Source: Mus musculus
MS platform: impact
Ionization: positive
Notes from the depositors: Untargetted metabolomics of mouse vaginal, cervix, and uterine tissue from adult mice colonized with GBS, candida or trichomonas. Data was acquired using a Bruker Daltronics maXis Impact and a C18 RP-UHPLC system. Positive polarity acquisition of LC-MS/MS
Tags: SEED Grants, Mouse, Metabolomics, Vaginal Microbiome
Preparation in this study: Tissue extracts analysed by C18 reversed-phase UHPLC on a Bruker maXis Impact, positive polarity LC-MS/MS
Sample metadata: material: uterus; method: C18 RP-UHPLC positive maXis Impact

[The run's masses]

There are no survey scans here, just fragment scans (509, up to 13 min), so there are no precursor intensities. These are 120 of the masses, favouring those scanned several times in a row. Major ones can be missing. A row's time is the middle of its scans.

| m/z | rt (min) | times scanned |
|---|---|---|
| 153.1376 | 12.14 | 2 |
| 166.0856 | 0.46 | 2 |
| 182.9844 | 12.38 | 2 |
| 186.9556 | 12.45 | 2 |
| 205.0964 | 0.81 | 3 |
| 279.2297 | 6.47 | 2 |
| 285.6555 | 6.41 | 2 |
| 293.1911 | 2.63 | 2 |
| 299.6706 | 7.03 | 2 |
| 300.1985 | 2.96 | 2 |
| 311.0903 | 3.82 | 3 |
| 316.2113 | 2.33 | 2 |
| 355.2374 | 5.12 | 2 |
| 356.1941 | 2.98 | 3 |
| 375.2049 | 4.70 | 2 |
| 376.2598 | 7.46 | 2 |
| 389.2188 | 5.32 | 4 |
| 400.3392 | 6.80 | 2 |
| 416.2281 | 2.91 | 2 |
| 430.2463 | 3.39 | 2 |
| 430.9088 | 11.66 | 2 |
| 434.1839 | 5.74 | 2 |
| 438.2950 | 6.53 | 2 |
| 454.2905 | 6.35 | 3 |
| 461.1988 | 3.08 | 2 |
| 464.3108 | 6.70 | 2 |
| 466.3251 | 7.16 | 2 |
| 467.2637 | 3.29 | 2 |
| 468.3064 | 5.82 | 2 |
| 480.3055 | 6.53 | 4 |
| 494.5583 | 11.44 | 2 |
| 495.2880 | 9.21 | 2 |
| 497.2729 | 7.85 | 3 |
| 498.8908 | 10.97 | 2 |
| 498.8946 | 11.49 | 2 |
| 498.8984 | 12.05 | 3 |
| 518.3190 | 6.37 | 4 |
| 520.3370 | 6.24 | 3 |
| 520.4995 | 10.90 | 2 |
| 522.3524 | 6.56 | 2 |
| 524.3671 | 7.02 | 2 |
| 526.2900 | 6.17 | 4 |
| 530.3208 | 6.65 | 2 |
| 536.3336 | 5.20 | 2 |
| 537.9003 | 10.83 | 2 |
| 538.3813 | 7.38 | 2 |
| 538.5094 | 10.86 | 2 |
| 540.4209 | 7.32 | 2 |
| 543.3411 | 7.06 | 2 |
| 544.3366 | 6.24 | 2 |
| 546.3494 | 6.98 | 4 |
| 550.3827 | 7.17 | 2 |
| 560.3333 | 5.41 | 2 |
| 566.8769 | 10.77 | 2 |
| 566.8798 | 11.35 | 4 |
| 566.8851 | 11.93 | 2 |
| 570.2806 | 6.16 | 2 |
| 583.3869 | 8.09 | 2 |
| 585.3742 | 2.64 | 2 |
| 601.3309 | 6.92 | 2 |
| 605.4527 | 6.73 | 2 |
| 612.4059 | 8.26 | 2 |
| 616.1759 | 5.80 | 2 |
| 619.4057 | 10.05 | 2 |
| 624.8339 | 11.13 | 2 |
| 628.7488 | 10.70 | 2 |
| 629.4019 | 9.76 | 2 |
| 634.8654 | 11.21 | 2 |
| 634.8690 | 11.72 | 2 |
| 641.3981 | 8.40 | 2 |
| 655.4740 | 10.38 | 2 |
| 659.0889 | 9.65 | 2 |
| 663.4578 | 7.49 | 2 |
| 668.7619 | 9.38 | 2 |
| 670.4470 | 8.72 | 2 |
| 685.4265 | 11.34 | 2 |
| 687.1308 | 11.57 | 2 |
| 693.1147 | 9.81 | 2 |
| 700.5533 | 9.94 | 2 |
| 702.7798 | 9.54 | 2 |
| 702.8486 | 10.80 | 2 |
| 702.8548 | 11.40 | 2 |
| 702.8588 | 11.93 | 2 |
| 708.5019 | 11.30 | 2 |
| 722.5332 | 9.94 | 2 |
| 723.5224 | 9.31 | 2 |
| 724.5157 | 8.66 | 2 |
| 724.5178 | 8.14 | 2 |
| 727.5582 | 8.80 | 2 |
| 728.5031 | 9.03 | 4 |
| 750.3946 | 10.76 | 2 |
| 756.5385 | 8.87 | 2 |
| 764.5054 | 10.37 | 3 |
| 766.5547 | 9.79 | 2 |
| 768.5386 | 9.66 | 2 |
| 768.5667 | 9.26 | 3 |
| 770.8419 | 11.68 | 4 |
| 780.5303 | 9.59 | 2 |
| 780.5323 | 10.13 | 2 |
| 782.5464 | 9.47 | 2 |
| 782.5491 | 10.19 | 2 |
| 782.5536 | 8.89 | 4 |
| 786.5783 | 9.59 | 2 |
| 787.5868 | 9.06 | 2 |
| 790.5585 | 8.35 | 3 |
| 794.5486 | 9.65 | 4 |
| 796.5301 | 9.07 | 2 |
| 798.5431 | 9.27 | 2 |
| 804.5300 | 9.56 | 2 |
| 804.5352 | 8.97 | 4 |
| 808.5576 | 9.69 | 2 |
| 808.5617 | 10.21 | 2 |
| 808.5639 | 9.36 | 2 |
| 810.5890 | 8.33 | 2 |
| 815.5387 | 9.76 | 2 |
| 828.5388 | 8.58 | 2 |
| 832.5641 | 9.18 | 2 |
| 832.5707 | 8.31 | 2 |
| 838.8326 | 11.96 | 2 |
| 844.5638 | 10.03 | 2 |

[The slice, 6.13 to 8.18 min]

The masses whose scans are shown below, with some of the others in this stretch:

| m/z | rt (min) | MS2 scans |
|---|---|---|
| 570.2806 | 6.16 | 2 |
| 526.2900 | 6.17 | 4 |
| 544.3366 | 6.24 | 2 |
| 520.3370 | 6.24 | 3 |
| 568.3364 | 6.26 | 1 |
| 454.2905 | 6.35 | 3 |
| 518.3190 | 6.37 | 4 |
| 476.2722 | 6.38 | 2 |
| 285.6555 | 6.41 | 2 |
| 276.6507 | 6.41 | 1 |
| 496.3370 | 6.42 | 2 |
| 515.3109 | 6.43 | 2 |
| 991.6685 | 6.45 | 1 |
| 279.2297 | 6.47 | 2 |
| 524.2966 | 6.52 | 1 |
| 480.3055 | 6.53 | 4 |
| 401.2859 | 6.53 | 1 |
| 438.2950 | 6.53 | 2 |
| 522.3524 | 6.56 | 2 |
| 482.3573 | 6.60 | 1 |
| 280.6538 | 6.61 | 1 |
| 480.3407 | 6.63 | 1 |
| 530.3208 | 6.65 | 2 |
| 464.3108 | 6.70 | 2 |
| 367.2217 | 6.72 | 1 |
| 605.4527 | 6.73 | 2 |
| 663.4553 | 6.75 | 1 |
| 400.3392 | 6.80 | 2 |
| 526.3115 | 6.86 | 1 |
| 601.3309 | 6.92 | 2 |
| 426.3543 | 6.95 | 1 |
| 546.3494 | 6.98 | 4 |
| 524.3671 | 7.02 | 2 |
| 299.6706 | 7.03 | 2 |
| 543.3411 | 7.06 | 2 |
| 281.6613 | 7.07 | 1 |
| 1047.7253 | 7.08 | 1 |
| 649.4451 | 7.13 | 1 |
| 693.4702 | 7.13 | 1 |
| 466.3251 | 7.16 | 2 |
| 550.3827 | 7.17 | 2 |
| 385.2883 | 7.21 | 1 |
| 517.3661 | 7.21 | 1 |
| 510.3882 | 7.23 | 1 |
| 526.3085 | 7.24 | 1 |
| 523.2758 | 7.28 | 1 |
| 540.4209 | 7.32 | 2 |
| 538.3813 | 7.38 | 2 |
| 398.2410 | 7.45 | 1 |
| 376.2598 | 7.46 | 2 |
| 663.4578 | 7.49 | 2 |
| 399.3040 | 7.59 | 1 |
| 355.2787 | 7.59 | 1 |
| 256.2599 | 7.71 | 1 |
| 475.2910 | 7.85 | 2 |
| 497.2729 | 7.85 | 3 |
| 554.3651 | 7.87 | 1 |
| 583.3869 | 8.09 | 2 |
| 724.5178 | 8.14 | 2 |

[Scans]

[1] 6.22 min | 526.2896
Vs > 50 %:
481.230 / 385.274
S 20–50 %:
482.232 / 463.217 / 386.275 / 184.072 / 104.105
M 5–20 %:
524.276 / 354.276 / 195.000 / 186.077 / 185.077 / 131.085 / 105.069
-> The ion is C27H45NO7P+. Likely class: Glycerophospholipids. This scan alone may not settle the call.
Peak formulas, by exact mass: 104.105 C5H14NO+; 105.069 C8H9+; 131.085 C10H11+; 385.274 C25H37O3+; 481.230 C25H38O7P+ loss of C2H7N

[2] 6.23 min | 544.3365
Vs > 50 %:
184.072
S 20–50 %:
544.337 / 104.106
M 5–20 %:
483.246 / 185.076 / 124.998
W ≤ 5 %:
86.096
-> Probably LPC 20:4, C28H50NO7P, as [M+H]+.
Peak formulas, by exact mass: 86.096 C5H12N+; 104.106 C5H14NO+; 124.998 C2H6O4P+; 544.337 C28H51NO7P+ (precursor)

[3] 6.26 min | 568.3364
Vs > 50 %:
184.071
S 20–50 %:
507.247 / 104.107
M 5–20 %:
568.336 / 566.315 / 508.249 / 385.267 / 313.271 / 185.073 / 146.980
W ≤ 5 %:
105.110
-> Probably LPC 22:6, C30H50NO7P, as [M+H]+.
Peak formulas, by exact mass: 104.107 C5H14NO+; 313.271 C19H37O3+; 385.267 C18H42O6P+; 568.336 C30H51NO7P+ (precursor)

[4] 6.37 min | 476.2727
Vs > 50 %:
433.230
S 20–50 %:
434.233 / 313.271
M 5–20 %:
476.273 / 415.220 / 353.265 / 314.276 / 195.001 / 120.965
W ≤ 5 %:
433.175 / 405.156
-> Tentatively the lipid LPE 16:0 (C21H44NO7P, [M+Na]+).
Peak formulas, by exact mass: 195.001 C3H9NaO6P+; 313.271 C19H37O3+; 353.265 C19H38NaO4+; 415.220 C19H37NaO6P+ loss of C2H7NO; 433.230 C19H39NaO7P+ loss of C2H5N; 476.273 C21H44NNaO7P+ (precursor)

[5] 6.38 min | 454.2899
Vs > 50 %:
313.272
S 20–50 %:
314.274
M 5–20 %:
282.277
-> Comes out with scan 4, and together they fit one molecule, C21H44NO7P, as [M+Na]+ there and [M+H]+ here. Level 3: LPE 16:0 | C21H44NO7P | [M+H]+. The spectrum gives chain length, not branching or attachment site.
Peak formulas, by exact mass: 282.277 C18H36NO+; 313.272 C19H37O3+

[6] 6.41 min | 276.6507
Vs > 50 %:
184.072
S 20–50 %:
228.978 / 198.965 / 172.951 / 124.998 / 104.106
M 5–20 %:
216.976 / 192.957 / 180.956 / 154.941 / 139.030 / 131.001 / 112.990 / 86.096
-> Reads as inorganic or metal-containing ion. This scan alone may not settle the call.

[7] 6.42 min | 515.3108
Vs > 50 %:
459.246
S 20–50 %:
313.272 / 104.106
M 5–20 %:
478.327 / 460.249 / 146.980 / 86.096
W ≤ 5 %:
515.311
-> Mass differences fit C4H8 to 459.246. Small ions: 104.106 C5H14NO+, 86.096 C5H12N+. Possible markers: 104.106 (choline).

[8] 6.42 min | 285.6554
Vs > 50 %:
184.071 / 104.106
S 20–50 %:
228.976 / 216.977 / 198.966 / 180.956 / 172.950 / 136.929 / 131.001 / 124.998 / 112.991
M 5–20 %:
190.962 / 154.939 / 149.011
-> Reads as inorganic or metal-containing ion. This scan alone may not settle the call.

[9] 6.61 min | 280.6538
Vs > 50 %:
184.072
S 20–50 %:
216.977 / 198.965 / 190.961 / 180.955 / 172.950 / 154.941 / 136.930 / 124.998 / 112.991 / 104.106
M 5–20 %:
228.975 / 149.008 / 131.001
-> Reads as inorganic or metal-containing ion. This scan alone may not settle the call.

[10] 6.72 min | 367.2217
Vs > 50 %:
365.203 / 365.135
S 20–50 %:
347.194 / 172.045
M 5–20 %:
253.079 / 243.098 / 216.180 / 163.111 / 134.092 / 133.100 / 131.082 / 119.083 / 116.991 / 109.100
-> Small ions: 133.100 C10H13+.

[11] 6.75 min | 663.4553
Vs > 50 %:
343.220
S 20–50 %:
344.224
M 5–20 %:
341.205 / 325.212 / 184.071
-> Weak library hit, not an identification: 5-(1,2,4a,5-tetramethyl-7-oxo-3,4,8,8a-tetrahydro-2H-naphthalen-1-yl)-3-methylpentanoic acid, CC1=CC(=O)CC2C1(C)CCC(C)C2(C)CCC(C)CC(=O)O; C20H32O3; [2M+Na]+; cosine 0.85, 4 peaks.

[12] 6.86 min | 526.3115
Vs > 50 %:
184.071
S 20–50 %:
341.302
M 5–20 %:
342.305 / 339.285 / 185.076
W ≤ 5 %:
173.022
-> Probably LPS 18:0, C24H48NO9P, as [M+H]+.
Peak formulas, by exact mass: 339.285 C21H39O3+; 341.302 C21H41O3+

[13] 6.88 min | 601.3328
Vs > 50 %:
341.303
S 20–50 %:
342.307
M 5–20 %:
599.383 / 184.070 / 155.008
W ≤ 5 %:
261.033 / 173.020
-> Probably LPI 18:0, C27H53O12P, as [M+H]+.
Peak formulas, by exact mass: 155.008 C3H8O5P+; 173.020 C3H10O6P+; 341.303 C21H41O3+

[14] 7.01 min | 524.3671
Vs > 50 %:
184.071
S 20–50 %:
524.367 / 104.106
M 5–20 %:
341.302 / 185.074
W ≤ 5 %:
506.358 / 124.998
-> Level 3: LPC 18:0 | C26H54NO7P | [M+H]+.
Peak formulas, by exact mass: 104.106 C5H14NO+; 124.998 C2H6O4P+; 341.302 C21H41O3+; 506.358 C26H53NO6P+ loss of H2O; 524.367 C26H55NO7P+ (precursor)

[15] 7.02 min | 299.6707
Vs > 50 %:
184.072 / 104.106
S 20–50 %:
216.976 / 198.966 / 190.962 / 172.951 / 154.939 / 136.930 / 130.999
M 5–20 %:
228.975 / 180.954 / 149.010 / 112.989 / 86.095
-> Small ions: 86.095 C5H12N+.

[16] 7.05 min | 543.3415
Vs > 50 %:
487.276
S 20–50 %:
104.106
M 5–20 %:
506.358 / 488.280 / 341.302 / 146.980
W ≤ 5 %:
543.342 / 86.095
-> Tentatively the lipid LPS 18:0 (C24H48NO9P, [M+NH4]+). Another ion of the same compound would help confirm this.
Peak formulas, by exact mass: 86.095 C5H12N+; 104.106 C5H14NO+; 341.302 C21H41O3+; 487.276 C20H44N2O9P+ loss of C4H8; 543.342 C24H52N2O9P+ (precursor)

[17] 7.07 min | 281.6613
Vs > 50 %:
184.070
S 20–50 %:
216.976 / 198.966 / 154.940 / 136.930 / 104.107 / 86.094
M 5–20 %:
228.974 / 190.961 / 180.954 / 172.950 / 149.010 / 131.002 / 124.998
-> Reads as inorganic or metal-containing ion. This scan alone may not settle the call.

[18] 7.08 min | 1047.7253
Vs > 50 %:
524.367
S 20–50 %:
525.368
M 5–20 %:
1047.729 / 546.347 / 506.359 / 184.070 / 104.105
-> Comes out with scan 14, and the two masses fit one molecule, C26H54NO7P, as [M+H]+ there and [2M+H]+ here. That would make the ion C52H109N2O14P2+.

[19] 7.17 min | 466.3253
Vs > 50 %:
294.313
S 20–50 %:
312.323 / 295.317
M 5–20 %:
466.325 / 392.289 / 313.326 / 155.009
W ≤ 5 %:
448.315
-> Likely formula C23H48NO6P ([M+H]+, ion C23H49NO6P+). Likely class: Glycerophospholipids.
Peak formulas, by exact mass: 155.009 C3H8O5P+; 294.313 C20H40N+; 312.323 C20H42NO+; 392.289 C20H43NO4P+ loss of C3H6O2; 448.315 C23H47NO5P+ loss of H2O; 466.325 C23H49NO6P+ (precursor)
Ranked candidates for C23H48NO6P [M+H]+: CCCCCCCCC=CCCCCCCCCNCCOP(=O)(O)OCC(O)CO (in silico), p=0.09; something else, p=0.91

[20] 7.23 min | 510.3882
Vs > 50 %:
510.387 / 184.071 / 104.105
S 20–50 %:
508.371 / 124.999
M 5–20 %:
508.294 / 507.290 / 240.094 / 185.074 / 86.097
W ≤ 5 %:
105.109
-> Probably LPC O-18:0, C26H56NO6P, as [M+H]+.
Peak formulas, by exact mass: 86.097 C5H12N+; 104.105 C5H14NO+; 124.999 C2H6O4P+; 510.387 C26H57NO6P+ (precursor)

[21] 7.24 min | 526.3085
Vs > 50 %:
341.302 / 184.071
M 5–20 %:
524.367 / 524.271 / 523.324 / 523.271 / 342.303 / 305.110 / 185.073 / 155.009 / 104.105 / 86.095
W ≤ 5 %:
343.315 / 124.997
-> Tentatively the lipid LPS 18:0 (C24H48NO9P, [M+H]+).
Peak formulas, by exact mass: 86.095 C5H12N+; 104.105 C5H14NO+; 155.009 C3H8O5P+; 341.302 C21H41O3+

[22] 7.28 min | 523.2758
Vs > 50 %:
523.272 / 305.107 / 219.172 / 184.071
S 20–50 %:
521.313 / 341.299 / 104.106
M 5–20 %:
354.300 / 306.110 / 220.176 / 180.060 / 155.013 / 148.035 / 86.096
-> Small ions: 104.106 C5H14NO+, 86.096 C5H12N+. Possible markers: 104.106 (choline).

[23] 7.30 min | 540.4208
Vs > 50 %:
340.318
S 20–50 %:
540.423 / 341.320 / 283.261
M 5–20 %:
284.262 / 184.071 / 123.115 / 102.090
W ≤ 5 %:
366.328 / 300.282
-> Likely formula C31H57NO6 ([M+H]+, ion C31H58NO6+). Likely class: Fatty Acyls. This scan alone may not settle the call.
Peak formulas, by exact mass: 102.090 C5H12NO+; 123.115 C9H15+; 283.261 C18H35O2+; 340.318 C21H42NO2+; 540.423 C31H58NO6+ (precursor)
Ranked candidates for C31H57NO6 [M+H]+: CCCCCCCCCCCCCCCC(=O)OCCN1C(C)(C)CC(OC(=O)CCC(=O)O)CC1(C)C (in silico), p=0.18; something else, p=0.82

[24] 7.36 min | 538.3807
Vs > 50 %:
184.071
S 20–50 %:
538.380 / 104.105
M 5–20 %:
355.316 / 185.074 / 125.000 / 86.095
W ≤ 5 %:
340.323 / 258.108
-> LPC 19:0, C27H56NO7P, [M+H]+; lysophosphatidylcholine by its class-specific fragments.
Peak formulas, by exact mass: 86.095 C5H12N+; 104.105 C5H14NO+; 125.000 C2H6O4P+; 258.108 C8H21NO6P+; 355.316 C22H43O3+; 538.380 C27H57NO7P+ (precursor)

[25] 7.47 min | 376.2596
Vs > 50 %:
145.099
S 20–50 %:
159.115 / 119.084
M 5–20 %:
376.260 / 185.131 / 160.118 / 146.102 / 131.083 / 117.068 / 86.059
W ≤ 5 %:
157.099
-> Tentative composition C26H34NO+.
Peak formulas, by exact mass: 86.059 C4H8NO+; 117.068 C9H9+; 119.084 C9H11+; 131.083 C10H11+; 145.099 C11H13+; 157.099 C12H13+; 159.115 C12H15+; 185.131 C14H17+; 376.260 C26H34NO+ (precursor)

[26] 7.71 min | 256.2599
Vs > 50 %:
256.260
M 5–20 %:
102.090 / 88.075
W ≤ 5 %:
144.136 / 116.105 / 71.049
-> Tentatively Palmitamide, CCCCCCCCCCCCCCCC(N)=O or a related isomer (C16H33NO, [M+H]+). Likely class: Fatty Acyls.
Peak formulas, by exact mass: 71.049 C4H7O+; 88.075 C4H10NO+; 102.090 C5H12NO+; 116.105 C6H14NO+; 144.136 C8H18NO+; 256.260 C16H34NO+ (precursor)
Ranked candidates for C16H33NO [M+H]+: Palmitamide, CCCCCCCCCCCCCCCC(N)=O, p=0.26; N-ethyltetradecanamide, CCCCCCCCCCCCCC(=O)NCC, p=0.04; something else, p=0.70

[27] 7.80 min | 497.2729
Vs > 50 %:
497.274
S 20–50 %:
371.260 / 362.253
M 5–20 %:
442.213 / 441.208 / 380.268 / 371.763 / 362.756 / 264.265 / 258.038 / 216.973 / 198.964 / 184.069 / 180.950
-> Tentative composition C24H41N4O5S+. This scan alone may not settle the call.

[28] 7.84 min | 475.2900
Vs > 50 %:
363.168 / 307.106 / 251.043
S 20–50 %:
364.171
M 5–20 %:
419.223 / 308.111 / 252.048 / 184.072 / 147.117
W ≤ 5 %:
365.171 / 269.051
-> Tentatively bis(2,4-ditert-butylphenyl) hydrogen phosphate, CC(C)(C)c1ccc(OP(=O)(O)Oc2ccc(C(C)(C)C)cc2C(C)(C)C)c(C(C)(C)C)c1 (C28H43O4P, [M+H]+). Likely class: Organic phosphoric acids and derivatives.
Peak formulas, by exact mass: 147.117 C11H15+; 251.043 C12H12O4P+; 307.106 C16H20O4P+; 363.168 C20H28O4P+
Ranked candidates for C28H43O4P [M+H]+: bis(2,4-ditert-butylphenyl) hydrogen phosphate, CC(C)(C)c1ccc(OP(=O)(O)Oc2ccc(C(C)(C)C)cc2C(C)(C)C)c(C(C)(C)C)c1, p=0.56; something else, p=0.44

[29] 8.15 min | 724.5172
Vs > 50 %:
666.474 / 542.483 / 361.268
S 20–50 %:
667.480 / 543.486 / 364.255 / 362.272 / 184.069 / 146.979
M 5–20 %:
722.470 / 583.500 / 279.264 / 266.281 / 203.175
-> Tentative composition C41H75NO7P+. This scan alone may not settle the call.

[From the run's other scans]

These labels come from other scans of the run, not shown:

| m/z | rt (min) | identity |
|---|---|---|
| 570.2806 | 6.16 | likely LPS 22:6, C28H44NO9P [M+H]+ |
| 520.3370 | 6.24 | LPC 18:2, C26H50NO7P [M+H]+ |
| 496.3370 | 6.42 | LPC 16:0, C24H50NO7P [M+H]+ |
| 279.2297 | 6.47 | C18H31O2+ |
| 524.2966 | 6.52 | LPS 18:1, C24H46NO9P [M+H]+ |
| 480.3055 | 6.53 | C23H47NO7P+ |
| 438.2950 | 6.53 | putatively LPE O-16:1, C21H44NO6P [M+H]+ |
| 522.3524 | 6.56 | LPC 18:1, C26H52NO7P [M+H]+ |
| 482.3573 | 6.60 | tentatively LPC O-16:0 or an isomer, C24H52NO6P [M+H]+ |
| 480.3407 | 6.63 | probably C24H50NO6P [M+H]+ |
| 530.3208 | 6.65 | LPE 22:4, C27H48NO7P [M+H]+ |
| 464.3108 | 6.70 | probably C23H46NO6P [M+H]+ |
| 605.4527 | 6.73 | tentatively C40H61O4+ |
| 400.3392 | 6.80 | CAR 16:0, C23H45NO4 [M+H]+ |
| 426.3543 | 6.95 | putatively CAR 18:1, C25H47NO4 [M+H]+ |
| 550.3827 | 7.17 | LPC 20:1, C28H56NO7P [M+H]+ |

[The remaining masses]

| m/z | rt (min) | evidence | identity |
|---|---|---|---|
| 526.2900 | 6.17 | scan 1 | probably C27H45NO7P+ |
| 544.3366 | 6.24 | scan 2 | likely LPC 20:4, C28H50NO7P [M+H]+ |
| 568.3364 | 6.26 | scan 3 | likely LPC 22:6, C30H50NO7P [M+H]+ |
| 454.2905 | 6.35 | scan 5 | LPE 16:0, C21H44NO7P [M+H]+ |
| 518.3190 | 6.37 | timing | probably [M+Na]+ of the molecule that gives 496.3370 (LPC 16:0) |
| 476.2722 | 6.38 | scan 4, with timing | probably [M+Na]+ of the molecule that gives 454.2905 (LPE 16:0) |
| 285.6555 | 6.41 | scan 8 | probably an inorganic or metal-containing ion |
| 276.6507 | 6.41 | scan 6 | probably an inorganic or metal-containing ion |
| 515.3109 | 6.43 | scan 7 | unknown |
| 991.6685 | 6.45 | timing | probably [2M+H]+ of the molecule that gives 496.3370 (LPC 16:0) |
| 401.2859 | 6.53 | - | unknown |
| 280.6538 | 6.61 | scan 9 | probably an inorganic or metal-containing ion |
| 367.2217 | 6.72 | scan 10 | unknown |
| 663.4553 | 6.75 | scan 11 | unknown |
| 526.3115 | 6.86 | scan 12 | likely LPS 18:0, C24H48NO9P [M+H]+ |
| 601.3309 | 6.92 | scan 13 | likely LPI 18:0, C27H53O12P [M+H]+ |
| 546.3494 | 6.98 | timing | probably [M+Na]+ of the molecule that gives 524.3671 (LPC 18:0) |
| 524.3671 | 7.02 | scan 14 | LPC 18:0, C26H54NO7P [M+H]+ |
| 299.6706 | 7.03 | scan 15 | unknown |
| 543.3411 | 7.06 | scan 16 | tentatively LPS 18:0, C24H48NO9P [M+NH4]+ |
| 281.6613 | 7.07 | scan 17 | probably an inorganic or metal-containing ion |
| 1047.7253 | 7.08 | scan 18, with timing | probably [2M+H]+ of the molecule that gives 524.3671 (LPC 18:0) |
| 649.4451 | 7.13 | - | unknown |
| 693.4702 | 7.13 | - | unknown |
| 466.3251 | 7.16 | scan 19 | probably C23H48NO6P [M+H]+ |
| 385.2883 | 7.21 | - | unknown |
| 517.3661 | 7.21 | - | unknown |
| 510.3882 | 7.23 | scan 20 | likely LPC O-18:0, C26H56NO6P [M+H]+ |
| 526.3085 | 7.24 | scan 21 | tentatively LPS 18:0, C24H48NO9P [M+H]+ |
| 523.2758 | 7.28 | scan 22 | unknown |
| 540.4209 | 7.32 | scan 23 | probably C31H57NO6 [M+H]+ |
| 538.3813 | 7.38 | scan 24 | LPC 19:0, C27H56NO7P [M+H]+ |
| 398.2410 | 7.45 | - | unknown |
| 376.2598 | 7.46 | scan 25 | tentatively C26H34NO+ |
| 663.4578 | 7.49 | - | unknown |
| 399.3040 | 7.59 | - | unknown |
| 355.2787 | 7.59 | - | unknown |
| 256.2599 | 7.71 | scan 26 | tentatively Palmitamide or an isomer, C16H33NO [M+H]+, usually a lab contaminant |
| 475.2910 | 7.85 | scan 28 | tentatively bis(2,4-ditert-butylphenyl) hydrogen phosphate, C28H43O4P [M+H]+, usually a lab contaminant |
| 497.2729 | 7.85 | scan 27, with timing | tentatively C24H41N4O5S+, though it may just be [M+Na]+ of the molecule that gives 475.2910 (C28H43O4P), usually a lab contaminant |
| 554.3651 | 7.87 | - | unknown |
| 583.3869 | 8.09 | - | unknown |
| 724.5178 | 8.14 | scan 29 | tentatively C41H75NO7P+ |

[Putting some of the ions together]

- At 6.35 min, 2 masses probably come from one molecule, LPE 16:0 (C21H44NO7P): 454.2905 [M+H]+ and 476.2722 [M+Na]+.
- At 6.42 min, 3 masses probably come from one molecule, LPC 16:0 (C24H50NO7P): 496.3370 [M+H]+, 518.3190 [M+Na]+ and 991.6685 [2M+H]+.
- At 7.02 min, 3 masses probably come from one molecule, LPC 18:0 (C26H54NO7P): 524.3671 [M+H]+, 546.3494 [M+Na]+ and 1047.7253 [2M+H]+.